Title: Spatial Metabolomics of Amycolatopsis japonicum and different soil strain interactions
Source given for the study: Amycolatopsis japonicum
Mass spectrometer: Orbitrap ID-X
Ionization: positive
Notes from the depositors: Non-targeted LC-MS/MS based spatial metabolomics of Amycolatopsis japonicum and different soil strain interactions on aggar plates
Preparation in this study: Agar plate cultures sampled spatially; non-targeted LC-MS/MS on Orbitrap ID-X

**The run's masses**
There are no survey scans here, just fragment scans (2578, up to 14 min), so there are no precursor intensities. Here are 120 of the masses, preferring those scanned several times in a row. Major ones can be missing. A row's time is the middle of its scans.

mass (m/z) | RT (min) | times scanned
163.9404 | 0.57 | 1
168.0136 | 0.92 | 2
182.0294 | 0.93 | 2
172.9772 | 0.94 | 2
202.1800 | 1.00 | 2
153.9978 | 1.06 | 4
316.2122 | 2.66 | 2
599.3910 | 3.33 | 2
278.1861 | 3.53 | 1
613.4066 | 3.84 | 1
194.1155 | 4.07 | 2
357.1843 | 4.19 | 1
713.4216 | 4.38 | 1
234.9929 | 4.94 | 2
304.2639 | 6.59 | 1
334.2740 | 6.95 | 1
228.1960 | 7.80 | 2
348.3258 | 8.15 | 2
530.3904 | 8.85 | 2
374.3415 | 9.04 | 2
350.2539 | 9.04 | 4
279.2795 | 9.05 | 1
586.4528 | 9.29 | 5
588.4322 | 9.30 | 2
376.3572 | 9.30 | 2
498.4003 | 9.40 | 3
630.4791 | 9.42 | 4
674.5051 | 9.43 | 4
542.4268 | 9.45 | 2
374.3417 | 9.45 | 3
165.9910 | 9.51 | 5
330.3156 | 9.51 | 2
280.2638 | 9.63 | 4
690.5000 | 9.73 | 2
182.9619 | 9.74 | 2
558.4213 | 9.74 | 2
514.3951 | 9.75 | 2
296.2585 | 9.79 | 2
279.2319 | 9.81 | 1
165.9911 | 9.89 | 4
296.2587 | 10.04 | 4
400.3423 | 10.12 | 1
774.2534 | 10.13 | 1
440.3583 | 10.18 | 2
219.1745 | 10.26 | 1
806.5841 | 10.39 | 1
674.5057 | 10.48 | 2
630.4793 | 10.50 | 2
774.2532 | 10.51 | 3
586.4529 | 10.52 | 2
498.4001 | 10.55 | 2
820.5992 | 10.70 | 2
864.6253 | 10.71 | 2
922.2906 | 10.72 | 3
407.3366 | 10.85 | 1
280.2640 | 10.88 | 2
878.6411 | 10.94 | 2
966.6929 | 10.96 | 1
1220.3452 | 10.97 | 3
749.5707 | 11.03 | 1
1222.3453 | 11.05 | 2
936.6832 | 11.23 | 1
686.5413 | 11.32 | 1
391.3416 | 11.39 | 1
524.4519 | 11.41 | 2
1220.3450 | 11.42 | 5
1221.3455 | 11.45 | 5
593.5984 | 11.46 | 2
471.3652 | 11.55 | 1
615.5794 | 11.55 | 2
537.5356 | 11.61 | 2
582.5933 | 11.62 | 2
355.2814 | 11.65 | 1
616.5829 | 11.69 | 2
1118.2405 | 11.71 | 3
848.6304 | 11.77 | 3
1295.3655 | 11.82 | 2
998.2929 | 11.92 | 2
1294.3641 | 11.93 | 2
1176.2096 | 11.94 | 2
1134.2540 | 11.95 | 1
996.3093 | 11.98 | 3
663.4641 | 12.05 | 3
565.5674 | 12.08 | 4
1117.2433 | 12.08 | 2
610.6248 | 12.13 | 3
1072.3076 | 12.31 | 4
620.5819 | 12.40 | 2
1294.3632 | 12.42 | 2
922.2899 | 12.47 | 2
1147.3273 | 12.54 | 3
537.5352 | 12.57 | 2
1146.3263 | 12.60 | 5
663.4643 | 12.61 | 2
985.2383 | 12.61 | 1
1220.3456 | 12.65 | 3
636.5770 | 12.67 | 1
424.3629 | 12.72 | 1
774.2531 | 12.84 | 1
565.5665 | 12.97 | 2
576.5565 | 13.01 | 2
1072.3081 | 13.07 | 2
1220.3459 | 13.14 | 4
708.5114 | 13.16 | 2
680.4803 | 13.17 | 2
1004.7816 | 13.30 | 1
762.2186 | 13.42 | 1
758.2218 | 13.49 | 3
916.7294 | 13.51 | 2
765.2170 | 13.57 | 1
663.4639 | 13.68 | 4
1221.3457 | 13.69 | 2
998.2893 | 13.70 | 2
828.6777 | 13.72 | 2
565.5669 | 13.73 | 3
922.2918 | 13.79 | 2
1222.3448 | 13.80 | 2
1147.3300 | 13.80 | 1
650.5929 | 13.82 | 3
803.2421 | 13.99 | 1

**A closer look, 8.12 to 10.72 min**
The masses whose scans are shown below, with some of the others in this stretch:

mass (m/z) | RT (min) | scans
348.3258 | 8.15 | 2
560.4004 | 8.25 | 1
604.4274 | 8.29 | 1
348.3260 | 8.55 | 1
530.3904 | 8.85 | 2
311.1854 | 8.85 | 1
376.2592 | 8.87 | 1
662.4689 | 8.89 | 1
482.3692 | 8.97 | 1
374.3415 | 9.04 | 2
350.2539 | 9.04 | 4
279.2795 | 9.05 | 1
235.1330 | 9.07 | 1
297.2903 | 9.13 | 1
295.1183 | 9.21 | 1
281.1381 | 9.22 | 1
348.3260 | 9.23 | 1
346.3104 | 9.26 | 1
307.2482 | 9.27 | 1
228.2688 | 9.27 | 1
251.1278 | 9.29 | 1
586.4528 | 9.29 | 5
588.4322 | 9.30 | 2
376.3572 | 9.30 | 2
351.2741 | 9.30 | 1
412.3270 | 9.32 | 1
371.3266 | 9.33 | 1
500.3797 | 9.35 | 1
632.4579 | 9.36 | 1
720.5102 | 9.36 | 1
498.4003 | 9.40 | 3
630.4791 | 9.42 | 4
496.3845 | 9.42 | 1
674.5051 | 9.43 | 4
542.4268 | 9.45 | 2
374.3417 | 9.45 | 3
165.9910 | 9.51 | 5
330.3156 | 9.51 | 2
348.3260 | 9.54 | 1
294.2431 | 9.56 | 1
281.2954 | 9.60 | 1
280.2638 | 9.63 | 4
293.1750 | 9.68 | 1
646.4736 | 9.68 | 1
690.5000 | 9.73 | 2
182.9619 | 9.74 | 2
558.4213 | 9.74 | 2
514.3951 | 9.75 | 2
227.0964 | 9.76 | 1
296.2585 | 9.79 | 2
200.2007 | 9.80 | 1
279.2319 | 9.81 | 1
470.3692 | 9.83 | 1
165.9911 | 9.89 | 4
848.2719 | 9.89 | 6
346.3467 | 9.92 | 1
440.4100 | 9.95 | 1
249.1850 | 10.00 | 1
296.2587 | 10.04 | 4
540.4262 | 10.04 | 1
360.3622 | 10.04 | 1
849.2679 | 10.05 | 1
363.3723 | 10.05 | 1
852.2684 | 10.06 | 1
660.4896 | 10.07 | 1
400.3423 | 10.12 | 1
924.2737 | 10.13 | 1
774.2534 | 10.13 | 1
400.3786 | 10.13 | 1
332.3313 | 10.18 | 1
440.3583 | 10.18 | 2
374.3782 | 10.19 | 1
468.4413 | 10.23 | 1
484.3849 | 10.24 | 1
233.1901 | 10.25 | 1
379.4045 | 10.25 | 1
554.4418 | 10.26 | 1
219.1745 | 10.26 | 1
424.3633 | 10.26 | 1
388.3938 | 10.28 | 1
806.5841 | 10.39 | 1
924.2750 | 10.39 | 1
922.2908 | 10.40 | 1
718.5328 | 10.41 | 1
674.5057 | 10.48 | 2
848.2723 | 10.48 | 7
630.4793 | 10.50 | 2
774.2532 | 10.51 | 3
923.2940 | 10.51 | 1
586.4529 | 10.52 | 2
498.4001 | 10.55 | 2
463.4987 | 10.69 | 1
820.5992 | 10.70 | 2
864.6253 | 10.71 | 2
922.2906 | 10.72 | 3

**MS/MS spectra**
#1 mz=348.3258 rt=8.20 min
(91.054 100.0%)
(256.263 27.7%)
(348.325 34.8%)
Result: Likely formula C23H42NO ([M]+, ion C23H42NO+). Class: Benzene and substituted derivatives.
Possible structures for C23H42NO [M]+ (probability):
- 16% CCCCCCCCCCCCC(O)C[N+](C)(C)Cc1ccccc1 (in silico)
- 84% something else

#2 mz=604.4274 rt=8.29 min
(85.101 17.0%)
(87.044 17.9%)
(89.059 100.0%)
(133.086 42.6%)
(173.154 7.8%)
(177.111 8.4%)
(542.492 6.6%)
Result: Likely formula C28H58O12 ([M+NH4]+, ion C28H62NO12+). Class: Organooxygen compounds.
Possible structures for C28H58O12 [M+NH4]+ (probability):
- 49% CCCCCCOCCOCCOCCOCCOCCOCCOCCOCCOCCOCCOCCO
- 4% CCC(C)CCOCCOCCOCCOCCOCCOCCOCCOCCOCCOCCOCCO (in silico)
- 47% something else

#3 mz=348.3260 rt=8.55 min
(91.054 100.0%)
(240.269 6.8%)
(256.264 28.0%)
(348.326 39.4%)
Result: Composition C23H42NO+; not identified further. Class: Benzene and substituted derivatives.

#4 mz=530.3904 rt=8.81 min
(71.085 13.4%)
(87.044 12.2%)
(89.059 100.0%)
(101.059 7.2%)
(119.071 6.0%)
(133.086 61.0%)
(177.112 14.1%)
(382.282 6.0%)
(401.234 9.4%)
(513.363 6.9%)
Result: Likely formula C25H52O10 ([M+NH4]+, ion C25H56NO10+). Class: Glycerolipids.
Possible structures for C25H52O10 [M+NH4]+ (probability):
- 6% CCCCCCCCOCC(O)COCCOCCOCCOCCOCCOCCOCCO (in silico)
- 4% CCCCC(CC)COCC(O)COCCOCCOCCOCCOCCOCCOCCO (in silico)
- 90% something else

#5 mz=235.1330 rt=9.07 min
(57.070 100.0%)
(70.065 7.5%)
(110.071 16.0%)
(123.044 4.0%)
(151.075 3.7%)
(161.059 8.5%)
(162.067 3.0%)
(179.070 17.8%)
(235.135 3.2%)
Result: Composition C14H19O3+; not identified further.

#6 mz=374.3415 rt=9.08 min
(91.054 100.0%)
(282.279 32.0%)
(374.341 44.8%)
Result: Likely formula C25H43NO ([M+H]+, ion C25H44NO+).
Possible structures (probability):
- 19% n-benzyloctadecanamide, CCCCCCCCCCCCCCCCCC(=O)NCc1ccccc1 as [M+H]+
- 5% benzyl-hexadecanoyl-dimethylazanium, CCCCCCCCCCCCCCCC(=O)[N+](C)(C)Cc1ccccc1 as [M]+
- 76% something else

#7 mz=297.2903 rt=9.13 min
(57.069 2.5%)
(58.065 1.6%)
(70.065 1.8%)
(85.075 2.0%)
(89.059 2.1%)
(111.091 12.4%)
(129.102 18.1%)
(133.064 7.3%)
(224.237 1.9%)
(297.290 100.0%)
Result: Composition C18H37N2O+; not identified further.

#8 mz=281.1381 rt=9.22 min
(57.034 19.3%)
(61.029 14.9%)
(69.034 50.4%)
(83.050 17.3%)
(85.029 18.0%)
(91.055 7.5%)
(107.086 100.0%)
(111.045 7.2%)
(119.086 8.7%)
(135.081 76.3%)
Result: Composition C15H21O5+; not identified further.
Possible structures for C15H22O6 [M+H-H2O]+ (probability):
- 27% Cc1ccc(C2OC(CO)C(O)C(C(O)CO)O2)cc1C
- 9% Cc1ccc(C2OCC(O)C(C(O)C(O)CO)O2)cc1C
- 7% Cc1ccc(C2OCC(O)C(C(O)C(O)CO)O2)c(C)c1
- 57% something else

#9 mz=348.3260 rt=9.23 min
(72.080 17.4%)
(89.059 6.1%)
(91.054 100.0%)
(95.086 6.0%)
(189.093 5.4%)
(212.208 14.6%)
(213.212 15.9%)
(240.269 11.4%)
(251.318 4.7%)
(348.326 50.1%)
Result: Likely formula C23H42NO ([M]+, ion C23H42NO+). Class: Benzene and substituted derivatives.

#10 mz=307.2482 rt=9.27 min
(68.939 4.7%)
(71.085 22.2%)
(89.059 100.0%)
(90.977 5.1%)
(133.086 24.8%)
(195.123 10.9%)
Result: [M+H]+ of C16H34O5, probably CCCCCCCCOCCOCCOCCOCCO. Class: Organooxygen compounds.
Possible structures for C16H34O5 [M+H]+ (probability):
- 81% CCCCCCCCOCCOCCOCCOCCO
- 19% something else

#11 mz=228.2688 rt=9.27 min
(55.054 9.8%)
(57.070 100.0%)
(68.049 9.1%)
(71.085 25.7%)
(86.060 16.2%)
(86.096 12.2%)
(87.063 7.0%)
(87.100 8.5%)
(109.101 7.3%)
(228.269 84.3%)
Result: Composition C15H34N+; not identified further. Class: Organonitrogen compounds.

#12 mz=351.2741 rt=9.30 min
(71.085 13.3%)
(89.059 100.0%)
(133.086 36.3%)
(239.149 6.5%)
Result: Likely formula C18H38O6 ([M+H]+, ion C18H39O6+). Class: Organooxygen compounds.
Possible structures for C18H38O6 [M+H]+ (probability):
- 50% 3,6,9,12,15-Pentaoxatricosan-1-ol, CCCCCCCCOCCOCCOCCOCCOCCO
- 4% CCCCCC(CC)OCCOCCOCCOCCOCCO
- 46% something else

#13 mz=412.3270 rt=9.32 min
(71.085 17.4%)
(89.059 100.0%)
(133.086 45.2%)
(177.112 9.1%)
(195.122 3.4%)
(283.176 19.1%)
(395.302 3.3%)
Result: Likely formula C20H42O7 ([M+NH4]+, ion C20H46NO7+). Class: Organooxygen compounds.
Possible structures for C20H42O7 [M+NH4]+ (probability):
- 47% CCCCCCCCOCCOCCOCCOCCOCCOCCO
- 4% CCCCC(CC)COCCOCCOCCOCCOCCOCCO
- 49% something else

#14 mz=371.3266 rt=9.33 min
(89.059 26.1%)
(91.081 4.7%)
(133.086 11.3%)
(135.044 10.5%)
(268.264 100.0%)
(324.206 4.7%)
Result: Composition C21H43N2O3+; not identified further. This scan alone may not settle the call.

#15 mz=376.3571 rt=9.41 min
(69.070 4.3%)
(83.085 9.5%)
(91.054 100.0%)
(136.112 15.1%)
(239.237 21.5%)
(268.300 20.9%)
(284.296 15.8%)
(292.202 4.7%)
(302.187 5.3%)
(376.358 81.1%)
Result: Likely formula C25H46NO ([M]+, ion C25H46NO+). Class: Benzene and substituted derivatives.
Possible structures for C25H46NO [M]+ (probability):
- 9% CCCCCCCCCCCCCCCC(O)[N+](C)(C)Cc1ccccc1 (in silico)
- 5% CCCCCCCCCCCCC(O)CCC[N+](C)(C)Cc1ccccc1 (in silico)
- 4% benzyl-(2-hydroxyhexadecan-3-yl)-dimethylazanium, CCCCCCCCCCCCCC(C(C)O)[N+](C)(C)Cc1ccccc1
- 3% benzyl-(2-hydroxyhexadecyl)-dimethylazanium, CCCCCCCCCCCCCCC(O)C[N+](C)(C)Cc1ccccc1
- 79% something else

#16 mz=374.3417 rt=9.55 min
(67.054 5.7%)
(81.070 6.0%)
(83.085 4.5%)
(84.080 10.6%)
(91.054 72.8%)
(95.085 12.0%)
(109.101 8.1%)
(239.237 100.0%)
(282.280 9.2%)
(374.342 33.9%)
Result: Likely formula C25H44NO ([M]+, ion C25H44NO+). Class: Benzene and substituted derivatives.
Possible structures for C25H44NO [M]+ (probability):
- 15% CCCCCCCCCCCC(=O)CCCC[N+](C)(C)Cc1ccccc1 (in silico)
- 6% CCCCCCCCCCCCC(=O)CCC[N+](C)(C)Cc1ccccc1 (in silico)
- 79% something else

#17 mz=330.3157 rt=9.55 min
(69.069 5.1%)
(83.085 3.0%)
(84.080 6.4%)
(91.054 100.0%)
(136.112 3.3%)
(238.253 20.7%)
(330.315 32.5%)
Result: Composition C23H40N+; not identified further.

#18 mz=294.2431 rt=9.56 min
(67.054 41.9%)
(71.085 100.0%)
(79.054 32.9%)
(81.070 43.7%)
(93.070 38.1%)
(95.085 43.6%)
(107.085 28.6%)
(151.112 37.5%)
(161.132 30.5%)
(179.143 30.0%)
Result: Composition C18H32NO2+; not identified further.

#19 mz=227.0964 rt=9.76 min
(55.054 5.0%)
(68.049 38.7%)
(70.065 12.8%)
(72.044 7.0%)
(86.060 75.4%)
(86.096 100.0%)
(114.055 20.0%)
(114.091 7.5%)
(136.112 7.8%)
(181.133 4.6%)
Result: Low-mass fragments fit 136.112 C9H14N+, 86.096 C5H12N+, 86.060 C4H8NO+, 70.065 C4H8N+, 68.049 C4H6N+. Tentative formulas, best first: C9H15N4OS+, score 0.79. Top candidate: [M+H]+ of C9H14N4OS. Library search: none.

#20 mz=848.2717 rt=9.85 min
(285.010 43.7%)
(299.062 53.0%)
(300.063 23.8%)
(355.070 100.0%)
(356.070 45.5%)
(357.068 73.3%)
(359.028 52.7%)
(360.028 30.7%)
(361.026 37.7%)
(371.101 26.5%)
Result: Likely siloxane background ion.

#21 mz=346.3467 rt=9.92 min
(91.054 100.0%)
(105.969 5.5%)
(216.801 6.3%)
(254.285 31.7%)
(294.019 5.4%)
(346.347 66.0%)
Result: Composition C24H44N+; not identified further.

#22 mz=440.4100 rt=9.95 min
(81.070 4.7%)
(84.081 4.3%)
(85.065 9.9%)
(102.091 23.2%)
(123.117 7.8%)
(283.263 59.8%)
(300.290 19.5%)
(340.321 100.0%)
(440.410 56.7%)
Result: Likely formula C27H53NO3 ([M+H]+, ion C27H54NO3+). Class: Fatty Acyls.
Possible structures for C27H53NO3 [M+H]+ (probability):
- 20% CCCCCCCCCCCCCCCC(=O)OCCN1C(C)(C)CC(O)CC1(C)C (in silico)
- 80% something else

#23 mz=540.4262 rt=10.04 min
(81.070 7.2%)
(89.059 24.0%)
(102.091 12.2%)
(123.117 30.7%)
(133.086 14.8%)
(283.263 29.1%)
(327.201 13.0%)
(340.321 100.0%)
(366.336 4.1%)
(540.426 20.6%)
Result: Likely formula C31H57NO6 ([M+H]+, ion C31H58NO6+). Class: Fatty Acyls.
Possible structures for C31H57NO6 [M+H]+ (probability):
- 23% CCCCCCCCCCCCCCCC(=O)OCCN1C(C)(C)CC(OC(=O)CCC(=O)O)CC1(C)C (in silico)
- 77% something else

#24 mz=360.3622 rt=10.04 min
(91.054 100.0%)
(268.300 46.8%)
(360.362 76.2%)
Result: [M]+ of C25H46N: Cetalkonium, CCCCCCCCCCCCCCCC[N+](C)(C)Cc1ccccc1, or an isomer much like it. Class: Benzene and substituted derivatives.

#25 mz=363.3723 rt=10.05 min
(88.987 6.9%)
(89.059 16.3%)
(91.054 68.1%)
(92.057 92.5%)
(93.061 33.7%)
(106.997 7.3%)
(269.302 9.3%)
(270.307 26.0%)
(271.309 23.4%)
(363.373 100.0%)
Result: Low-mass fragments fit 91.054 C7H7+, 89.059 C4H9O2+. No formula scored well. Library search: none.

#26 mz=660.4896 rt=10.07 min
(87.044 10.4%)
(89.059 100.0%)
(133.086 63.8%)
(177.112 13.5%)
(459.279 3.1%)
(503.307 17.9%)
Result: Likely formula C32H66O12 ([M+NH4]+, ion C32H70NO12+). Class: Organooxygen compounds.
Possible structures for C32H66O12 [M+NH4]+ (probability):
- 47% CCCCCCCCCCOCCOCCOCCOCCOCCOCCOCCOCCOCCOCCOCCO
- 53% something else

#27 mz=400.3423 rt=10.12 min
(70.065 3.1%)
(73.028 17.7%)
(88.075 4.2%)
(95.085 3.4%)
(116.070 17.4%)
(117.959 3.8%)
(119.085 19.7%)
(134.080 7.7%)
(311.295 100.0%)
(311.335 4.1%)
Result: Composition C23H46NO4+; not identified further.

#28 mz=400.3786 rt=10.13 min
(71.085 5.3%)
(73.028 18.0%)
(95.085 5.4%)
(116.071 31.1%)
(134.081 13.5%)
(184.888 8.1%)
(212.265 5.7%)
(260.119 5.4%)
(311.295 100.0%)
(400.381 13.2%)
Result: Low-mass fragments fit 134.081 C5H12NO3+, 116.071 C5H10NO2+, 95.085 C7H11+, 73.028 C3H5O2+, 71.085 C5H11+. No formula scored well. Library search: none.

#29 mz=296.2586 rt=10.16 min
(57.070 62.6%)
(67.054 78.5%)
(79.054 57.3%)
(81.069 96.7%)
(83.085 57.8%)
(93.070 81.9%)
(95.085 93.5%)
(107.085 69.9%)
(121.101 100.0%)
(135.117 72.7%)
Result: Composition C18H34NO2+; not identified further.

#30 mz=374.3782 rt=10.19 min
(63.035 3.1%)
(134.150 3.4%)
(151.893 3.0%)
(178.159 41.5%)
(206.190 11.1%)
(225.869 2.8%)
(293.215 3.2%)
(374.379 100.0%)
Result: Composition C26H48N+; not identified further. Class: Pyridines and derivatives.

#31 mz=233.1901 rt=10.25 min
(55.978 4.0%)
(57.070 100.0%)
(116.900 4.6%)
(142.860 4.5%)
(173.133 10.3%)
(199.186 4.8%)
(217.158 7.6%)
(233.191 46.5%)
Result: Likely formula C16H24O ([M+H]+, ion C16H25O+).
Possible structures for C16H24O [M+H]+ (probability):
- 13% 1-(3,5-ditert-butylphenyl)ethanone, CC(=O)c1cc(C(C)(C)C)cc(C(C)(C)C)c1
- 87% something else

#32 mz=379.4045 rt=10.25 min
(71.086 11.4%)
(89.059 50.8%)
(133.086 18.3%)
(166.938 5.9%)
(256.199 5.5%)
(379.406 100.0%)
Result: Low-mass fragments fit 89.059 C4H9O2+, 71.086 C5H11+. No formula scored well. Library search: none.

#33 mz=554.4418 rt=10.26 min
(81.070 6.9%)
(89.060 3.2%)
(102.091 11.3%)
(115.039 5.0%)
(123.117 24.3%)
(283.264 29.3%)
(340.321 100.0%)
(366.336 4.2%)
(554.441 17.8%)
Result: Composition C32H60NO6+; not identified further. Class: Fatty Acyls.

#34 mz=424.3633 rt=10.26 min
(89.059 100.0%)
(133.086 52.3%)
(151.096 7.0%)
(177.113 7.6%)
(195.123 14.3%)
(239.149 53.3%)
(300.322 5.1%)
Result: Likely Laureth-5, CCCCCCCCCCCCOCCOCCOCCOCCOCCO or a close isomer (C22H46O6, [M+NH4]+). Class: Organooxygen compounds.
Possible structures for C22H46O6 [M+NH4]+ (probability):
- 49% Laureth-5, CCCCCCCCCCCCOCCOCCOCCOCCOCCO
- 17% CCCCCCCCCCC(C)OCCOCCOCCOCCOCCO
- 9% CCCCCCCCCC(CC)OCCOCCOCCOCCOCCO
- 4% CCCCCCCC(CCCC)OCCOCCOCCOCCOCCO
- 21% something else

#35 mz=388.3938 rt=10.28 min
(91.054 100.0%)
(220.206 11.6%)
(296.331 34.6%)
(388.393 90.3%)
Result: Likely N-Benzyldimethylstearyl ammonium, CCCCCCCCCCCCCCCCCC[N+](C)(C)Cc1ccccc1 or a close isomer (C27H50N, [M]+). Class: Benzene and substituted derivatives.

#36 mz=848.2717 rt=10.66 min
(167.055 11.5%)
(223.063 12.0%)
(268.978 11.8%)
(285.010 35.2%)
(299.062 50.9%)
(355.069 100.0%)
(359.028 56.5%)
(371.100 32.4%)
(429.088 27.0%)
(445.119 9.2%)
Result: Likely siloxane background ion.

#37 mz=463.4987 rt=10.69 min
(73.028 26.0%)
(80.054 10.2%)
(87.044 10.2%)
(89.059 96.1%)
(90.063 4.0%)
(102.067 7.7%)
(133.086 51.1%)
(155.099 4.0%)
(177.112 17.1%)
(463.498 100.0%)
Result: Low-mass fragments fit 89.059 C4H9O2+, 87.044 C4H7O2+, 73.028 C3H5O2+. No formula scored well. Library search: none.

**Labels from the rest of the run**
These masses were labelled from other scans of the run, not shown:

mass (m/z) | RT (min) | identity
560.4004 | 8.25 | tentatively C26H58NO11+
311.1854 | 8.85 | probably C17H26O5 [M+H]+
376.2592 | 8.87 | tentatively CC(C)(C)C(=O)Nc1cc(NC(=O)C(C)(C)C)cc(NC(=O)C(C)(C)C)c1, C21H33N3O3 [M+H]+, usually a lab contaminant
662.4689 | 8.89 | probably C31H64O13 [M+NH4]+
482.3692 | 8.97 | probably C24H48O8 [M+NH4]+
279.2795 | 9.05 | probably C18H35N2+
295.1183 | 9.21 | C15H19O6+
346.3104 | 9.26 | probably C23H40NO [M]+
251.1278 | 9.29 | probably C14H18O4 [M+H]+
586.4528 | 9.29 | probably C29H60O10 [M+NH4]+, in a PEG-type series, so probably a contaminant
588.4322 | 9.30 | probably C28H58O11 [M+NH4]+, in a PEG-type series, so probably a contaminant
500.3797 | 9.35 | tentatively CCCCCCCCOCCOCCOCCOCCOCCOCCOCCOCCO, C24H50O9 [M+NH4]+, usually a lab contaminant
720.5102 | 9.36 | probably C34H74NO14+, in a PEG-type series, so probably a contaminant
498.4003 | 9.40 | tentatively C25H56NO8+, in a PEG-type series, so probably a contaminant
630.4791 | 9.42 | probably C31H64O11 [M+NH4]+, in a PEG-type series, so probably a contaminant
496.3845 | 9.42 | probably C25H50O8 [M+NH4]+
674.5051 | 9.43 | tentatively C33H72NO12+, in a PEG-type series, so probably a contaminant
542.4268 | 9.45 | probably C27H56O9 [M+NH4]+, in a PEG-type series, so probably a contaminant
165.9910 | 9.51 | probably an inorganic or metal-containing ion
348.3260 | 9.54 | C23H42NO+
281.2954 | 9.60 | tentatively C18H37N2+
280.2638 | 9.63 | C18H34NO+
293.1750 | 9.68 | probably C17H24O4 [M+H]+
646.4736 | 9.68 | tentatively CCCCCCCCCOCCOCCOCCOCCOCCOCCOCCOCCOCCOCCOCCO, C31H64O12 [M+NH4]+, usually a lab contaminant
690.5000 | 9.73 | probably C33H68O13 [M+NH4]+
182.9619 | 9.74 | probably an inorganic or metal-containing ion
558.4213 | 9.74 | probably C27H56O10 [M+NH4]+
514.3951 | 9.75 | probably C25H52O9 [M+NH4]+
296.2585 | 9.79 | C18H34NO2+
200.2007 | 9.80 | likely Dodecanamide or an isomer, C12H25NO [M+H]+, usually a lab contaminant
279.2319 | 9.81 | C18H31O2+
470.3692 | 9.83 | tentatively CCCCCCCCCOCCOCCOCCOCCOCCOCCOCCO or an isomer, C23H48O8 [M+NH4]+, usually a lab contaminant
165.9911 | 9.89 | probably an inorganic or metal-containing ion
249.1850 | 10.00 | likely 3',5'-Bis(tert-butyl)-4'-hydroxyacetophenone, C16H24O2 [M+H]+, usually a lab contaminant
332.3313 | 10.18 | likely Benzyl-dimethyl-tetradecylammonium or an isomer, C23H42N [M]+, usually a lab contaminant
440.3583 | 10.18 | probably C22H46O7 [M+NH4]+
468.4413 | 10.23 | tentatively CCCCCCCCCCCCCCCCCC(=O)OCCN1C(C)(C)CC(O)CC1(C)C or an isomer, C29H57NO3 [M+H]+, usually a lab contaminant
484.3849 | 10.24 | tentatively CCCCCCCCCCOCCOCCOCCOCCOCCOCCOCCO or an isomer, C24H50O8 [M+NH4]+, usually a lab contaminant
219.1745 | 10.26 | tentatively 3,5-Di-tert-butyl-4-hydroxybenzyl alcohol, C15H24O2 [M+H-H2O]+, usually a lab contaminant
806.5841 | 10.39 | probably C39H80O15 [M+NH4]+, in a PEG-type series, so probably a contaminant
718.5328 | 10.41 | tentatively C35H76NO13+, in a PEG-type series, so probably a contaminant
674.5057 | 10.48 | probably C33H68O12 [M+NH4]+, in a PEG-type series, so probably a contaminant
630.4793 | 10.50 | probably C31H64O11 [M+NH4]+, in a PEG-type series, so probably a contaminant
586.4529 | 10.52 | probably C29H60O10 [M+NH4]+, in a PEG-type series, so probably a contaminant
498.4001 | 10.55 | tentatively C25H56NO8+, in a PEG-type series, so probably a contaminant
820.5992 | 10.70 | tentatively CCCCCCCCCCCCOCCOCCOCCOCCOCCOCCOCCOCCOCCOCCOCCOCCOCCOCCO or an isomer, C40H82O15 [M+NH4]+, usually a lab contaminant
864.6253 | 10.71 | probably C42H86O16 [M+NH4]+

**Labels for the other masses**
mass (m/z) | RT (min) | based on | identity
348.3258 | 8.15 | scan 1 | probably C23H42NO [M]+
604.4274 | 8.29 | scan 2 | probably C28H58O12 [M+NH4]+
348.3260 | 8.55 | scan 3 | C23H42NO+
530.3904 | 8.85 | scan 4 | probably C25H52O10 [M+NH4]+
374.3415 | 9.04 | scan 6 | probably C25H43NO [M+H]+
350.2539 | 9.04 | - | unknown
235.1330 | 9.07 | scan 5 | C14H19O3+
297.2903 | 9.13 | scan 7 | C18H37N2O+
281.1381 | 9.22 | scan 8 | C15H21O5+
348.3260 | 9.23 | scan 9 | probably C23H42NO [M]+
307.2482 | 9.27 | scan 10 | likely CCCCCCCCOCCOCCOCCOCCO, C16H34O5 [M+H]+, usually a lab contaminant
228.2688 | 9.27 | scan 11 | C15H34N+
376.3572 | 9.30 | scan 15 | probably C25H46NO [M]+
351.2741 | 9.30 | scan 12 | probably C18H38O6 [M+H]+
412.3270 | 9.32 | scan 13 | probably C20H42O7 [M+NH4]+, in a PEG-type series, so probably a contaminant
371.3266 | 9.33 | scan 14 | probably C21H43N2O3+
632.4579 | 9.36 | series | likely a PEG-type polymer or detergent, in a series 44.026 Da apart in neutral mass
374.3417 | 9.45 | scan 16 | probably C25H44NO [M]+
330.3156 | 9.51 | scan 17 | C23H40N+
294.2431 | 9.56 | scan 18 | C18H32NO2+
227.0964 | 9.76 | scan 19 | unknown
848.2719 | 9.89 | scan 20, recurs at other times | probably a siloxane background ion (perhaps background, or a peak's tail)
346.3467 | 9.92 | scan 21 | C24H44N+
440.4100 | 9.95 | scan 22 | probably C27H53NO3 [M+H]+
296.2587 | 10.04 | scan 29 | C18H34NO2+
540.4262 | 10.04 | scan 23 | probably C31H57NO6 [M+H]+
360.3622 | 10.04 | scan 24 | Cetalkonium or an isomer, C25H46N [M]+, usually a lab contaminant
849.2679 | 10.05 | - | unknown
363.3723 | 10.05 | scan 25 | unknown
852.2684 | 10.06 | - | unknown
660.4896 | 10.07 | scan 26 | probably C32H66O12 [M+NH4]+
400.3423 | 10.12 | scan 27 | C23H46NO4+
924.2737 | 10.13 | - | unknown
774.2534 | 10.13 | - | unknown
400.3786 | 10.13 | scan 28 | unknown
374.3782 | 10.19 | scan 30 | C26H48N+
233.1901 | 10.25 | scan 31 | probably C16H24O [M+H]+
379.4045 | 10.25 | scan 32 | unknown
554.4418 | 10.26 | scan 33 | C32H60NO6+
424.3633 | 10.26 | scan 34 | likely Laureth-5 or an isomer, C22H46O6 [M+NH4]+, usually a lab contaminant
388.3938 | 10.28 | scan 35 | likely N-Benzyldimethylstearyl ammonium or an isomer, C27H50N [M]+, usually a lab contaminant
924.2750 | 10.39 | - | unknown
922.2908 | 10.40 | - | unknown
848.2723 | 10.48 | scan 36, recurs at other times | probably a siloxane background ion (perhaps background, or a peak's tail)
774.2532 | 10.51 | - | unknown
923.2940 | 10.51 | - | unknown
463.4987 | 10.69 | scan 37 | unknown
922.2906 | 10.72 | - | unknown